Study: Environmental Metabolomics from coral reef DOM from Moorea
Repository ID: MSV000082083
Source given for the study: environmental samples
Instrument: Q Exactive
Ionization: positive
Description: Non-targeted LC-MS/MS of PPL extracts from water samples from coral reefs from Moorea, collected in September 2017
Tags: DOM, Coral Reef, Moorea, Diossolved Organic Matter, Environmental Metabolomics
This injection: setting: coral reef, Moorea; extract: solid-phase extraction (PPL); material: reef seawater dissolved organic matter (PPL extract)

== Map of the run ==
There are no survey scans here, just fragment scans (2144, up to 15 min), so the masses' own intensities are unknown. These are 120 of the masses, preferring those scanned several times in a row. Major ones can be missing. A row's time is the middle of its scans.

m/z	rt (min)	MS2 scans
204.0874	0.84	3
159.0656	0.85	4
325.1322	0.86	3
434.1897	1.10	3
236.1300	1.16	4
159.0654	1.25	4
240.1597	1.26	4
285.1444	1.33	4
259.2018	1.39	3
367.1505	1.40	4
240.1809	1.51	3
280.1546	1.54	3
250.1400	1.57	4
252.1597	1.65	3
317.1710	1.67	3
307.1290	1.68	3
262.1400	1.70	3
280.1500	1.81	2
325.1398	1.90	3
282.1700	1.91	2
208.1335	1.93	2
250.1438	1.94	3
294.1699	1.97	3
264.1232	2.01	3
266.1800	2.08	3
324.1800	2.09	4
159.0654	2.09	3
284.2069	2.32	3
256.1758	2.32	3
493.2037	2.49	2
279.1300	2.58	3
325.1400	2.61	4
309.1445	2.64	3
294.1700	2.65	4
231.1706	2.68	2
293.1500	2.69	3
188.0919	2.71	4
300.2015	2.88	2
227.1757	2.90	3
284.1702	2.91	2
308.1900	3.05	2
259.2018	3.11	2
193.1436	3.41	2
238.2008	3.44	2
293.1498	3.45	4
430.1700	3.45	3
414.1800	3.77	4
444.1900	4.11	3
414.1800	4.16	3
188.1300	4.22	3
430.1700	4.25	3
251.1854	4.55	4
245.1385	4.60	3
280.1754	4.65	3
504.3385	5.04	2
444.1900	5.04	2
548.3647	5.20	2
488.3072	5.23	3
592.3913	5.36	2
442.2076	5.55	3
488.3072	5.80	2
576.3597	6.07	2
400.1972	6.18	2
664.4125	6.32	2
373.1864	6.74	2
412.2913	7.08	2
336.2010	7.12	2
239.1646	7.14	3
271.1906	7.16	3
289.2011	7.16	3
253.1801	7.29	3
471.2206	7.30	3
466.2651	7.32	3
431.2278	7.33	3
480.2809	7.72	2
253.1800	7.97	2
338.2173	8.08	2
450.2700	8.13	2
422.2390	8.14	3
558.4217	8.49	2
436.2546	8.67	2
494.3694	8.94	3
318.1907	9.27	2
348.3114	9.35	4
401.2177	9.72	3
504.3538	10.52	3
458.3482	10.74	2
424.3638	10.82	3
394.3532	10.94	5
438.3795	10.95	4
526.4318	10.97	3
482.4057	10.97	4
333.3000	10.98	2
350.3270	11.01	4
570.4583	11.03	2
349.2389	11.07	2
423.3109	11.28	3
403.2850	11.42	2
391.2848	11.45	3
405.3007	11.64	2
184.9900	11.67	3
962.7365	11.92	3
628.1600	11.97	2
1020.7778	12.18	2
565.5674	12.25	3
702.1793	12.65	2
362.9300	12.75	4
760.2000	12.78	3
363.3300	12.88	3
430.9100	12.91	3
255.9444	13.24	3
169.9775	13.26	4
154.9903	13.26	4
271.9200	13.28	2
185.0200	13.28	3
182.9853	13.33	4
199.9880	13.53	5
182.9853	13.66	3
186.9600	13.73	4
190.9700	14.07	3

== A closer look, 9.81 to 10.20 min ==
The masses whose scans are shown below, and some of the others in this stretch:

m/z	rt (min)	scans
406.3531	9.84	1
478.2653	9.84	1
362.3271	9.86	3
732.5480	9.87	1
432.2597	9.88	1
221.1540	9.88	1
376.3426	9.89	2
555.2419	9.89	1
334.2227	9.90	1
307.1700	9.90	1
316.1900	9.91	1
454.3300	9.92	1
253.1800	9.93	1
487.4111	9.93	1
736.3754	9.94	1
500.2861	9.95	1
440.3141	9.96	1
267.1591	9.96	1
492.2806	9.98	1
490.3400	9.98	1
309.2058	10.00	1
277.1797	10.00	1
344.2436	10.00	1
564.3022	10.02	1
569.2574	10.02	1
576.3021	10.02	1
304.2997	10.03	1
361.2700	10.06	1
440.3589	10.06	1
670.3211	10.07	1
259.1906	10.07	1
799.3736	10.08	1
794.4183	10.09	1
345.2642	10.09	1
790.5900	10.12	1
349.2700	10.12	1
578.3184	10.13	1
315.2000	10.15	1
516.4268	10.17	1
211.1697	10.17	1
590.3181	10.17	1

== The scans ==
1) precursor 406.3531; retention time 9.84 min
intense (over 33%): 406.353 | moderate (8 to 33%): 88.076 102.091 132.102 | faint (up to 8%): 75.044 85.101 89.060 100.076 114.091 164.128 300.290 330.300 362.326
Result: The ion is C22H48NO5+. Confidence 0.99.
Peaks:
  406.353 = C22H48NO5+ precursor
  330.300 = C19H40NO3+ loss of C3H8O2
  300.290 = C18H38NO2+ loss of C4H10O3
  164.128 = C7H18NO3+
  132.102 = C6H14NO2+
  114.091 = C6H12NO+
  102.091 = C5H12NO+
  100.076 = C5H10NO+
  88.076 = C4H10NO+
  85.101 = C6H13+
  75.044 = C3H7O2+

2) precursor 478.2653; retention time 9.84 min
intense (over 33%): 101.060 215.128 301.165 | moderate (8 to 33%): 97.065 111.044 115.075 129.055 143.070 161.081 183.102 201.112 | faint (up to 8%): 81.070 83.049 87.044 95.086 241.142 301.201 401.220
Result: C22H40NO10+; most likely C22H36O10 as [M+NH4]+. No structure assigned. Confidence 0.96. Class: Carboxylic acids and derivatives.
Peaks:
  301.201 = C16H29O5+ loss of C6H11NO5
  301.165 = C15H25O6+ loss of C7H15NO4
  215.128 = C11H19O4+
  201.112 = C10H17O4+
  183.102 = C10H15O3+
  161.081 = C7H13O4+
  143.070 = C7H11O3+
  129.055 = C6H9O3+
  115.075 = C6H11O2+
  111.044 = C6H7O2+
  101.060 = C5H9O2+
  97.065 = C6H9O+
  95.086 = C7H11+
  87.044 = C4H7O2+
  83.049 = C5H7O+
  81.070 = C6H9+

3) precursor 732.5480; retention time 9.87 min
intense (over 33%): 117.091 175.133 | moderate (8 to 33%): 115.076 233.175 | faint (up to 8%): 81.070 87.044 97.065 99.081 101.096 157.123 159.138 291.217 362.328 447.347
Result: Likely PPG (12), CC(O)COC(C)COC(C)COC(C)COC(C)COC(C)COC(C)COC(C)COC(C)COC(C)COC(C)COC(C)CO (C36H74O13, [M+NH4]+). Confidence 0.89. Class: Organooxygen compounds.
Peaks:
  233.175 = C12H25O4+
  175.133 = C9H19O3+
  117.091 = C6H13O2+
  115.076 = C6H11O2+
  101.096 = C6H13O+
  99.081 = C6H11O+
Chance of each structure for C36H74O13 [M+NH4]+:
  PPG (12), CC(O)COC(C)COC(C)COC(C)COC(C)COC(C)COC(C)COC(C)COC(C)COC(C)COC(C)COC(C)CO 0.89
  something else 0.11

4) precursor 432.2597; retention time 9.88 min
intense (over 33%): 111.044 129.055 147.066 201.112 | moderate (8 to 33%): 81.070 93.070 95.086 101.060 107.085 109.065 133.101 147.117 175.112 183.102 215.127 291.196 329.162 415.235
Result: Best ion formula, uncertain: C21H38NO8+. Confidence 0.69.
Peaks:
  291.196 = C18H27O3+
  215.127 = C11H19O4+
  201.112 = C10H17O4+
  183.102 = C10H15O3+
  175.112 = C12H15O+
  147.117 = C11H15+
  147.066 = C6H11O4+
  133.101 = C10H13+
  129.055 = C6H9O3+
  111.044 = C6H7O2+
  109.065 = C7H9O+
  107.085 = C8H11+
  101.060 = C5H9O2+
  95.086 = C7H11+
  93.070 = C7H9+
  81.070 = C6H9+

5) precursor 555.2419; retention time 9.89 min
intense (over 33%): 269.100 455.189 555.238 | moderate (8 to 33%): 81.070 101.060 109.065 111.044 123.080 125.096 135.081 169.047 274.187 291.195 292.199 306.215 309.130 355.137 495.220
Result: Precursor loses C2H4O2 to 495.220. Fragments with one fitting formula: 135.081 C9H11O+, 125.096 C8H13O+, 123.080 C8H11O+, 111.044 C6H7O2+, 109.065 C7H9O+, 101.060 C5H9O2+, 81.070 C6H9+.

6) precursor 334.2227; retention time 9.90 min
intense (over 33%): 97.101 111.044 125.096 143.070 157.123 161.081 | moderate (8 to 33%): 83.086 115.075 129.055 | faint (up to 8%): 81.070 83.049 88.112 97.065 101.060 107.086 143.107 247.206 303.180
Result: C16H32NO6+; most likely C16H28O6 as [M+NH4]+. No structure assigned. Confidence 0.99. Class: Fatty Acyls.
Peaks:
  303.180 = C15H27O6+ loss of CH5N
  161.081 = C7H13O4+ loss of C9H19NO2
  157.123 = C9H17O2+ loss of C7H15NO4
  143.070 = C7H11O3+ loss of C9H21NO3
  129.055 = C6H9O3+
  125.096 = C8H13O+
  115.075 = C6H11O2+
  111.044 = C6H7O2+
  107.086 = C8H11+
  101.060 = C5H9O2+
  97.101 = C7H13+
  83.086 = C6H11+
  83.049 = C5H7O+

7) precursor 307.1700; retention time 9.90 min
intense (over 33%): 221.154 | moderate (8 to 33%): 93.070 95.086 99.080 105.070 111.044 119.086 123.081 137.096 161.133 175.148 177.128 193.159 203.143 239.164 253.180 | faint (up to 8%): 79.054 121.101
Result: Formula candidates: C21H23O2+ 0.60. Assuming C21H23O2+: assigned product ions: 203.143 C14H19O+, 177.128 C12H17O+, 175.148 C13H19+, 161.133 C12H17+, 137.096 C9H13O+, 123.081 C8H11O+, 121.101 C9H13+, 119.086 C9H11+, 111.044 C6H7O2+, 105.070 C8H9+, 99.080 C6H11O+, 95.086 C7H11+, 93.070 C7H9+, 79.054 C6H7+.

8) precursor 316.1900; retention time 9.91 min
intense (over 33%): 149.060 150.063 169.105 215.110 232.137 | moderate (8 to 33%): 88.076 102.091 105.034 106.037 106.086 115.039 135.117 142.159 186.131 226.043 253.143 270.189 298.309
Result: Fragments with one fitting formula: 142.159 C9H20N+, 135.117 C10H15+, 115.039 C5H7O3+, 106.086 C4H12NO2+, 102.091 C5H12NO+, 88.076 C4H10NO+.

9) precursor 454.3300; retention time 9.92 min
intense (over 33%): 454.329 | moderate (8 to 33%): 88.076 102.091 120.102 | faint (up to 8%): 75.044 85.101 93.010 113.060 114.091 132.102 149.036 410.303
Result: Best ion formula, uncertain: C22H49NO6P+. A better scan would help confirm this. Confidence 0.60.
Peaks:
  454.329 = C22H49NO6P+ precursor
  410.303 = C20H45NO5P+ loss of C2H4O
  149.036 = C5H10O3P+
  132.102 = C6H14NO2+
  120.102 = C5H14NO2+
  114.091 = C6H12NO+
  113.060 = C6H9O2+
  102.091 = C5H12NO+
  88.076 = C4H10NO+
  85.101 = C6H13+
  75.044 = C3H7O2+

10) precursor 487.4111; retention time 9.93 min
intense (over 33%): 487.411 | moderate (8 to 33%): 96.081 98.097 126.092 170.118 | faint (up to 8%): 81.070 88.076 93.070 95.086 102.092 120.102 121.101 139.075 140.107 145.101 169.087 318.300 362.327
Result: Best ion formula, uncertain: C27H55N2O5+. Confidence 0.56.
Peaks:
  487.411 = C27H55N2O5+ precursor
  362.327 = C20H44NO4+ loss of C7H11NO
  318.300 = C18H40NO3+ loss of C9H15NO2
  170.118 = C9H16NO2+
  140.107 = C8H14NO+
  126.092 = C7H12NO+
  98.097 = C6H12N+
  96.081 = C6H10N+
  81.070 = C6H9+

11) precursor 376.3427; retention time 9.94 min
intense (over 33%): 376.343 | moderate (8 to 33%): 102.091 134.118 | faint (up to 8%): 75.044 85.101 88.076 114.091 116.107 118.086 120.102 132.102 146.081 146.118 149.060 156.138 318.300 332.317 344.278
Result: C21H46NO4+; most likely C21H46NO4 as [M]+. No structure assigned. Confidence 0.94. Class: Organonitrogen compounds.
Peaks:
  376.343 = C21H46NO4+ precursor
  332.317 = C19H42NO3+ loss of C2H4O
  318.300 = C18H40NO3+ loss of C3H6O
  156.138 = C9H18NO+
  146.118 = C7H16NO2+
  146.081 = C6H12NO3+
  134.118 = C6H16NO2+
  132.102 = C6H14NO2+
  120.102 = C5H14NO2+
  118.086 = C5H12NO2+
  116.107 = C6H14NO+
  114.091 = C6H12NO+
  102.091 = C5H12NO+
  88.076 = C4H10NO+
  85.101 = C6H13+
  75.044 = C3H7O2+
Chance of each structure for C21H46NO4 [M]+:
  CCCCCCCCCCCCOCC(O)C[N+](C)(CCO)CCCO (in silico) 0.15
  CCCCCCCCCCCCOCC(O)C[N+](CC)(CCO)CCO 0.04
  something else 0.81

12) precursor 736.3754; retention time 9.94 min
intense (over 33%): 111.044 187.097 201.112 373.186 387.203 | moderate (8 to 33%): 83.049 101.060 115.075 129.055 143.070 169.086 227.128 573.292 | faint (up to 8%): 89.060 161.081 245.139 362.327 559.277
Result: C34H58NO16+; most likely C34H54O16 as [M+NH4]+. No structure assigned. Confidence 0.93. Class: Carboxylic acids and derivatives.
Peaks:
  573.292 = C28H45O12+ loss of C6H13NO4
  559.277 = C27H43O12+ loss of C7H15NO4
  387.203 = C19H31O8+
  373.186 = C18H29O8+
  362.327 = C20H44NO4+
  245.139 = C12H21O5+
  227.128 = C12H19O4+
  201.112 = C10H17O4+
  187.097 = C9H15O4+
  169.086 = C9H13O3+
  161.081 = C7H13O4+
  143.070 = C7H11O3+
  129.055 = C6H9O3+
  115.075 = C6H11O2+
  111.044 = C6H7O2+
  101.060 = C5H9O2+
  89.060 = C4H9O2+
  83.049 = C5H7O+

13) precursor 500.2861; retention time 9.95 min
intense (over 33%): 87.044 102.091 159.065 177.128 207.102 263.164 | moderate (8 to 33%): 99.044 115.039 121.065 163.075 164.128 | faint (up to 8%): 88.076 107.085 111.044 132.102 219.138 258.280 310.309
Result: The ion is C25H42NO9+. Confidence 0.95.
Peaks:
  263.164 = C16H23O3+
  258.280 = C16H36NO+
  219.138 = C14H19O2+
  207.102 = C12H15O3+
  177.128 = C12H17O+
  164.128 = C7H18NO3+
  163.075 = C10H11O2+
  159.065 = C7H11O4+
  121.065 = C8H9O+
  115.039 = C5H7O3+
  111.044 = C6H7O2+
  99.044 = C5H7O2+
  87.044 = C4H7O2+

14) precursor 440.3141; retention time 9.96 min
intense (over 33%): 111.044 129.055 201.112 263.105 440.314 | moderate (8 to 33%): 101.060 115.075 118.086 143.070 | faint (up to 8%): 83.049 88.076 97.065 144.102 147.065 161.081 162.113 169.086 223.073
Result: Formula candidates: C21H47NO6P+ 0.86. The first would be C21H46NO6P as [M+H]+. Assuming C21H47NO6P+: fragments: 169.086 C9H13O3+, 162.113 C7H16NO3+, 144.102 C7H14NO2+, 143.070 C7H11O3+, 129.055 C6H9O3+, 118.086 C5H12NO2+, 115.075 C6H11O2+, 111.044 C6H7O2+, 101.060 C5H9O2+, 83.049 C5H7O+.

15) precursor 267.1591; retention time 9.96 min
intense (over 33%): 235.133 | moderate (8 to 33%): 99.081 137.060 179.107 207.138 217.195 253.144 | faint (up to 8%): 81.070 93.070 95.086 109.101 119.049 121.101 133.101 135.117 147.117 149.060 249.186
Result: C15H23O4+; most likely C15H22O4 as [M+H]+. No structure assigned. Confidence 0.94.
Peaks:
  253.144 = C14H21O4+ loss of CH2
  235.133 = C14H19O3+ loss of CH4O
  207.138 = C13H19O2+ loss of C2H4O2
  179.107 = C11H15O2+ loss of C4H8O2
  149.060 = C9H9O2+ loss of C6H14O2
  147.117 = C11H15+ loss of C4H8O4
  137.060 = C8H9O2+ loss of C7H14O2
  135.117 = C10H15+ loss of C5H8O4
  133.101 = C10H13+ loss of C5H10O4
  121.101 = C9H13+ loss of C6H10O4
  119.049 = C8H7O+ loss of C7H16O3
  109.101 = C8H13+ loss of C7H10O4
  99.081 = C6H11O+ loss of C9H12O3
  95.086 = C7H11+ loss of C8H12O4
  93.070 = C7H9+ loss of C8H14O4
  81.070 = C6H9+ loss of C9H14O4

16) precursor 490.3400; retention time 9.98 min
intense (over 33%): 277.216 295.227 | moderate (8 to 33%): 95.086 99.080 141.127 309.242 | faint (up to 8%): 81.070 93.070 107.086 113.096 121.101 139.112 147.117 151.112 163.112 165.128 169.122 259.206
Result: Fragments with one fitting formula: 169.122 C10H17O2+, 165.128 C11H17O+, 163.112 C11H15O+, 151.112 C10H15O+, 147.117 C11H15+, 141.127 C9H17O+, 139.112 C9H15O+, 121.101 C9H13+, 113.096 C7H13O+, 107.086 C8H11+, 99.080 C6H11O+, 95.086 C7H11+, 93.070 C7H9+, 81.070 C6H9+.

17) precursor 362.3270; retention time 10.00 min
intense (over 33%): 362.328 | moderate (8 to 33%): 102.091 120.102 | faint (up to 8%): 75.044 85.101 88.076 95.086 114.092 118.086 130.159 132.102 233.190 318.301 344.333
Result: The ion is C20H44NO4+. Confidence 1.00. Class: Organonitrogen compounds.
Peaks:
  362.328 = C20H44NO4+ precursor
  318.301 = C18H40NO3+ loss of C2H4O
  132.102 = C6H14NO2+
  130.159 = C8H20N+
  120.102 = C5H14NO2+
  102.091 = C5H12NO+
  88.076 = C4H10NO+
  85.101 = C6H13+
  75.044 = C3H7O2+

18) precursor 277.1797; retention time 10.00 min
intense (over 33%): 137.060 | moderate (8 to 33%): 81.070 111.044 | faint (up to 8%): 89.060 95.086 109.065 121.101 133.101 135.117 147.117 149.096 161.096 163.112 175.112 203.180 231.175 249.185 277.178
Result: The ion is C17H25O3+. Confidence 1.00.
Peaks:
  277.178 = C17H25O3+ precursor
  249.185 = C16H25O2+ loss of CO
  231.175 = C16H23O+ loss of CH2O2
  203.180 = C15H23+ loss of C2H2O3
  175.112 = C12H15O+ loss of C5H10O2
  161.096 = C11H13O+ loss of C6H12O2
  147.117 = C11H15+ loss of C6H10O3
  137.060 = C8H9O2+ loss of C9H16O
  111.044 = C6H7O2+ loss of C11H18O
  109.065 = C7H9O+ loss of C10H16O2
  95.086 = C7H11+ loss of C10H14O3
  81.070 = C6H9+ loss of C11H16O3

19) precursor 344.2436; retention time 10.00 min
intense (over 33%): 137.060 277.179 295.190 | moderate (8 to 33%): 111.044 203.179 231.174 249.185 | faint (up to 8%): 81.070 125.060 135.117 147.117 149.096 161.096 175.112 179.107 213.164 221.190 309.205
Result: The ion is C18H34NO5+. Confidence 1.00.
Peaks:
  309.205 = C18H29O4+ loss of H2O + NH3
  295.190 = C17H27O4+
  277.179 = C17H25O3+
  249.185 = C16H25O2+
  231.174 = C16H23O+
  213.164 = C16H21+
  203.179 = C15H23+
  175.112 = C12H15O+
  161.096 = C11H13O+
  147.117 = C11H15+
  137.060 = C8H9O2+
  135.117 = C10H15+
  111.044 = C6H7O2+
  81.070 = C6H9+

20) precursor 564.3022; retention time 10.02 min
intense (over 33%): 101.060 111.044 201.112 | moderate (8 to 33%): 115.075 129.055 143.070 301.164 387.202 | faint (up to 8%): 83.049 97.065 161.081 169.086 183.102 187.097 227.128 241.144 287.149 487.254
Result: C26H46NO12+; most likely C26H42O12 as [M+NH4]+. No structure assigned. Confidence 0.94. Class: Carboxylic acids and derivatives.
Peaks:
  387.202 = C19H31O8+ loss of C7H15NO4
  301.164 = C15H25O6+
  201.112 = C10H17O4+
  169.086 = C9H13O3+
  143.070 = C7H11O3+
  129.055 = C6H9O3+
  115.075 = C6H11O2+
  111.044 = C6H7O2+
  101.060 = C5H9O2+
  83.049 = C5H7O+

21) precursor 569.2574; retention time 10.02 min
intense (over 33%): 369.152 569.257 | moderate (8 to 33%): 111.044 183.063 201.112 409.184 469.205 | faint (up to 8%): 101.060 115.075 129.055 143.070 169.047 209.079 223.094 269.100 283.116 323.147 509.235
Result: Appears at about the same time as scan 20, and the two masses fit one molecule, C26H42O12, as [M+NH4]+ there and [M+Na]+ here. The ion is then C26H42NaO12+.
Peaks:
  569.257 = C26H42NaO12+ precursor
  509.235 = C24H38NaO10+ loss of C2H4O2
  469.205 = C21H34NaO10+ loss of C5H8O2
  409.184 = C19H30NaO8+ loss of C7H12O4
  369.152 = C16H26NaO8+
  323.147 = C15H24NaO6+
  283.116 = C12H20NaO6+
  269.100 = C11H18NaO6+
  223.094 = C10H16NaO4+
  209.079 = C9H14NaO4+
  201.112 = C10H17O4+
  183.063 = C7H12NaO4+
  169.047 = C6H10NaO4+
  143.070 = C7H11O3+
  129.055 = C6H9O3+
  115.075 = C6H11O2+
  111.044 = C6H7O2+
  101.060 = C5H9O2+

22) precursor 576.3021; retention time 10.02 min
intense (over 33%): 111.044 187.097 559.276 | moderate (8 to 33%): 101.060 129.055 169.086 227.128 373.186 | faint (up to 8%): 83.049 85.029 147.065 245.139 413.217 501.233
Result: C27H46NO12+; most likely C27H42O12 as [M+NH4]+. No structure assigned. Confidence 0.92.
Peaks:
  559.276 = C27H43O12+ loss of NH3
  373.186 = C18H29O8+
  227.128 = C12H19O4+
  187.097 = C9H15O4+
  169.086 = C9H13O3+
  129.055 = C6H9O3+
  111.044 = C6H7O2+
  101.060 = C5H9O2+
  83.049 = C5H7O+

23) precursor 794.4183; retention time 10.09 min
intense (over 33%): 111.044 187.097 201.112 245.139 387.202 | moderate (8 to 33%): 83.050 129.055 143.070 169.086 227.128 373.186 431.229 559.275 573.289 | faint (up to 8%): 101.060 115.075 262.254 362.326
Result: C37H64NO17+; most likely C37H60O17 as [M+NH4]+. No structure assigned. Confidence 0.90.
Peaks:
  559.275 = C27H43O12+
  431.229 = C21H35O9+
  387.202 = C19H31O8+
  373.186 = C18H29O8+
  362.326 = C20H44NO4+
  262.254 = C18H32N+
  245.139 = C12H21O5+
  227.128 = C12H19O4+
  201.112 = C10H17O4+
  187.097 = C9H15O4+
  169.086 = C9H13O3+
  143.070 = C7H11O3+
  129.055 = C6H9O3+
  115.075 = C6H11O2+
  111.044 = C6H7O2+
  101.060 = C5H9O2+
  83.050 = C5H7O+

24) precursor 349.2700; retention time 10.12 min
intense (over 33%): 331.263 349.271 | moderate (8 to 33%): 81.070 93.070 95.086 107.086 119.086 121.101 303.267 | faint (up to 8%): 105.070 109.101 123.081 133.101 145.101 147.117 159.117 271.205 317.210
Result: Fragments with one fitting formula: 147.117 C11H15+, 145.101 C11H13+, 133.101 C10H13+, 123.081 C8H11O+, 121.101 C9H13+, 119.086 C9H11+, 109.101 C8H13+, 107.086 C8H11+, 105.070 C8H9+, 95.086 C7H11+, 93.070 C7H9+, 81.070 C6H9+.

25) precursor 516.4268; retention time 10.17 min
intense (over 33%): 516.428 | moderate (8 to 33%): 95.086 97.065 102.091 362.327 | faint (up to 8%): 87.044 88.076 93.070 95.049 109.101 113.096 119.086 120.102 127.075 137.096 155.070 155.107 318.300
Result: Best ion formula, uncertain: C29H58NO6+. Confidence 0.88.
Peaks:
  516.428 = C29H58NO6+ precursor
  362.327 = C20H44NO4+ loss of C9H14O2
  318.300 = C18H40NO3+ loss of C11H18O3
  155.107 = C9H15O2+
  155.070 = C8H11O3+
  137.096 = C9H13O+
  127.075 = C7H11O2+
  120.102 = C5H14NO2+
  119.086 = C9H11+
  113.096 = C7H13O+
  109.101 = C8H13+
  102.091 = C5H12NO+
  97.065 = C6H9O+
  95.086 = C7H11+
  95.049 = C6H7O+
  93.070 = C7H9+
  88.076 = C4H10NO+
  87.044 = C4H7O2+

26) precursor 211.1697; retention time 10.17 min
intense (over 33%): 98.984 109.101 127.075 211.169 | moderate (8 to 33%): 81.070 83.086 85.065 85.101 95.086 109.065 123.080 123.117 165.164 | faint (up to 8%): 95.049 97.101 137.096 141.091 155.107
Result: C13H23O2+; most likely C13H22O2 as [M+H]+. No structure assigned. Confidence 0.94.
Peaks:
  211.169 = C13H23O2+ precursor
  165.164 = C12H21+ loss of CH2O2
  155.107 = C9H15O2+ loss of C4H8
  141.091 = C8H13O2+ loss of C5H10
  137.096 = C9H13O+ loss of C4H10O
  127.075 = C7H11O2+ loss of C6H12
  123.117 = C9H15+ loss of C4H8O2
  123.080 = C8H11O+ loss of C5H12O
  109.101 = C8H13+ loss of C5H10O2
  109.065 = C7H9O+ loss of C6H14O
  97.101 = C7H13+ loss of C6H10O2
  95.086 = C7H11+ loss of C6H12O2
  95.049 = C6H7O+ loss of C7H16O
  85.101 = C6H13+ loss of C7H10O2
  85.065 = C5H9O+ loss of C8H14O
  83.086 = C6H11+ loss of C7H12O2
  81.070 = C6H9+ loss of C7H14O2

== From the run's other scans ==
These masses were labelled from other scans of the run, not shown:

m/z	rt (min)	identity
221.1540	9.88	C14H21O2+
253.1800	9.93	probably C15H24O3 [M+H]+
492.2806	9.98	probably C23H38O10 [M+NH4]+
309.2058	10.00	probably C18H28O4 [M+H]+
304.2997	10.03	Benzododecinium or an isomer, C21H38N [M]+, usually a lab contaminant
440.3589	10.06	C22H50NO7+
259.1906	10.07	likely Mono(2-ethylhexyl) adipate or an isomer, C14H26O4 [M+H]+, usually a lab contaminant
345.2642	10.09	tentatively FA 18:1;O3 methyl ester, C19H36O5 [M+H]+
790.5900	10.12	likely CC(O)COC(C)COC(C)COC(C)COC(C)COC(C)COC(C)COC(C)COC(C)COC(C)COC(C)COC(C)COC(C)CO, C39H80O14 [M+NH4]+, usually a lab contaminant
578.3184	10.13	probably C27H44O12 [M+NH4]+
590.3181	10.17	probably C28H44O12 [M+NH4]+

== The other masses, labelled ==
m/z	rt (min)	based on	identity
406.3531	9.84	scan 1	C22H48NO5+
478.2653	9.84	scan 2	probably C22H36O10 [M+NH4]+
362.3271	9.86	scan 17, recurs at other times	C20H44NO4+ (perhaps background, or a peak's tail)
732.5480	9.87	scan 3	likely PPG (12), C36H74O13 [M+NH4]+, usually a lab contaminant
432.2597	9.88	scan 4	tentatively C21H38NO8+
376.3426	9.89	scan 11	probably C21H46NO4 [M]+
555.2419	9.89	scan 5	not assigned
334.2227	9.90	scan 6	probably C16H28O6 [M+NH4]+
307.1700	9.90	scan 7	not assigned
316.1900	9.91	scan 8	not assigned
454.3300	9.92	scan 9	tentatively C22H49NO6P+
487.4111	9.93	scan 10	tentatively C27H55N2O5+
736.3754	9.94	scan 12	probably C34H54O16 [M+NH4]+
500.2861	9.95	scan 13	C25H42NO9+
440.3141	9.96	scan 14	not assigned
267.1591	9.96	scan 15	probably C15H22O4 [M+H]+
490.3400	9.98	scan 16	not assigned
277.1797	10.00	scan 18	C17H25O3+
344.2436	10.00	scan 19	C18H34NO5+
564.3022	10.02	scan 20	probably C26H42O12 [M+NH4]+
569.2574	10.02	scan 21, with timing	probably [M+Na]+ of the molecule that gives 564.3022 (C26H42O12)
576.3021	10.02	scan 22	probably C27H42O12 [M+NH4]+
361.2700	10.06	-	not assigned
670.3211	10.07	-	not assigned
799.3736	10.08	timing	probably [M+Na]+ of the molecule that gives 794.4183 (C37H60O17)
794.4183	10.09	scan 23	probably C37H60O17 [M+NH4]+
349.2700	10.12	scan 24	not assigned
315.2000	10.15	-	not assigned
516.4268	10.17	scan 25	tentatively C29H58NO6+
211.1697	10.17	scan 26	probably C13H22O2 [M+H]+

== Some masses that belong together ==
- At 10.02 min, 2 masses probably come from one molecule, C26H42O12: 564.3022 [M+NH4]+ and 569.2574 [M+Na]+.
- At 10.09 min, 2 masses probably come from one molecule, C37H60O17: 794.4183 [M+NH4]+ and 799.3736 [M+Na]+.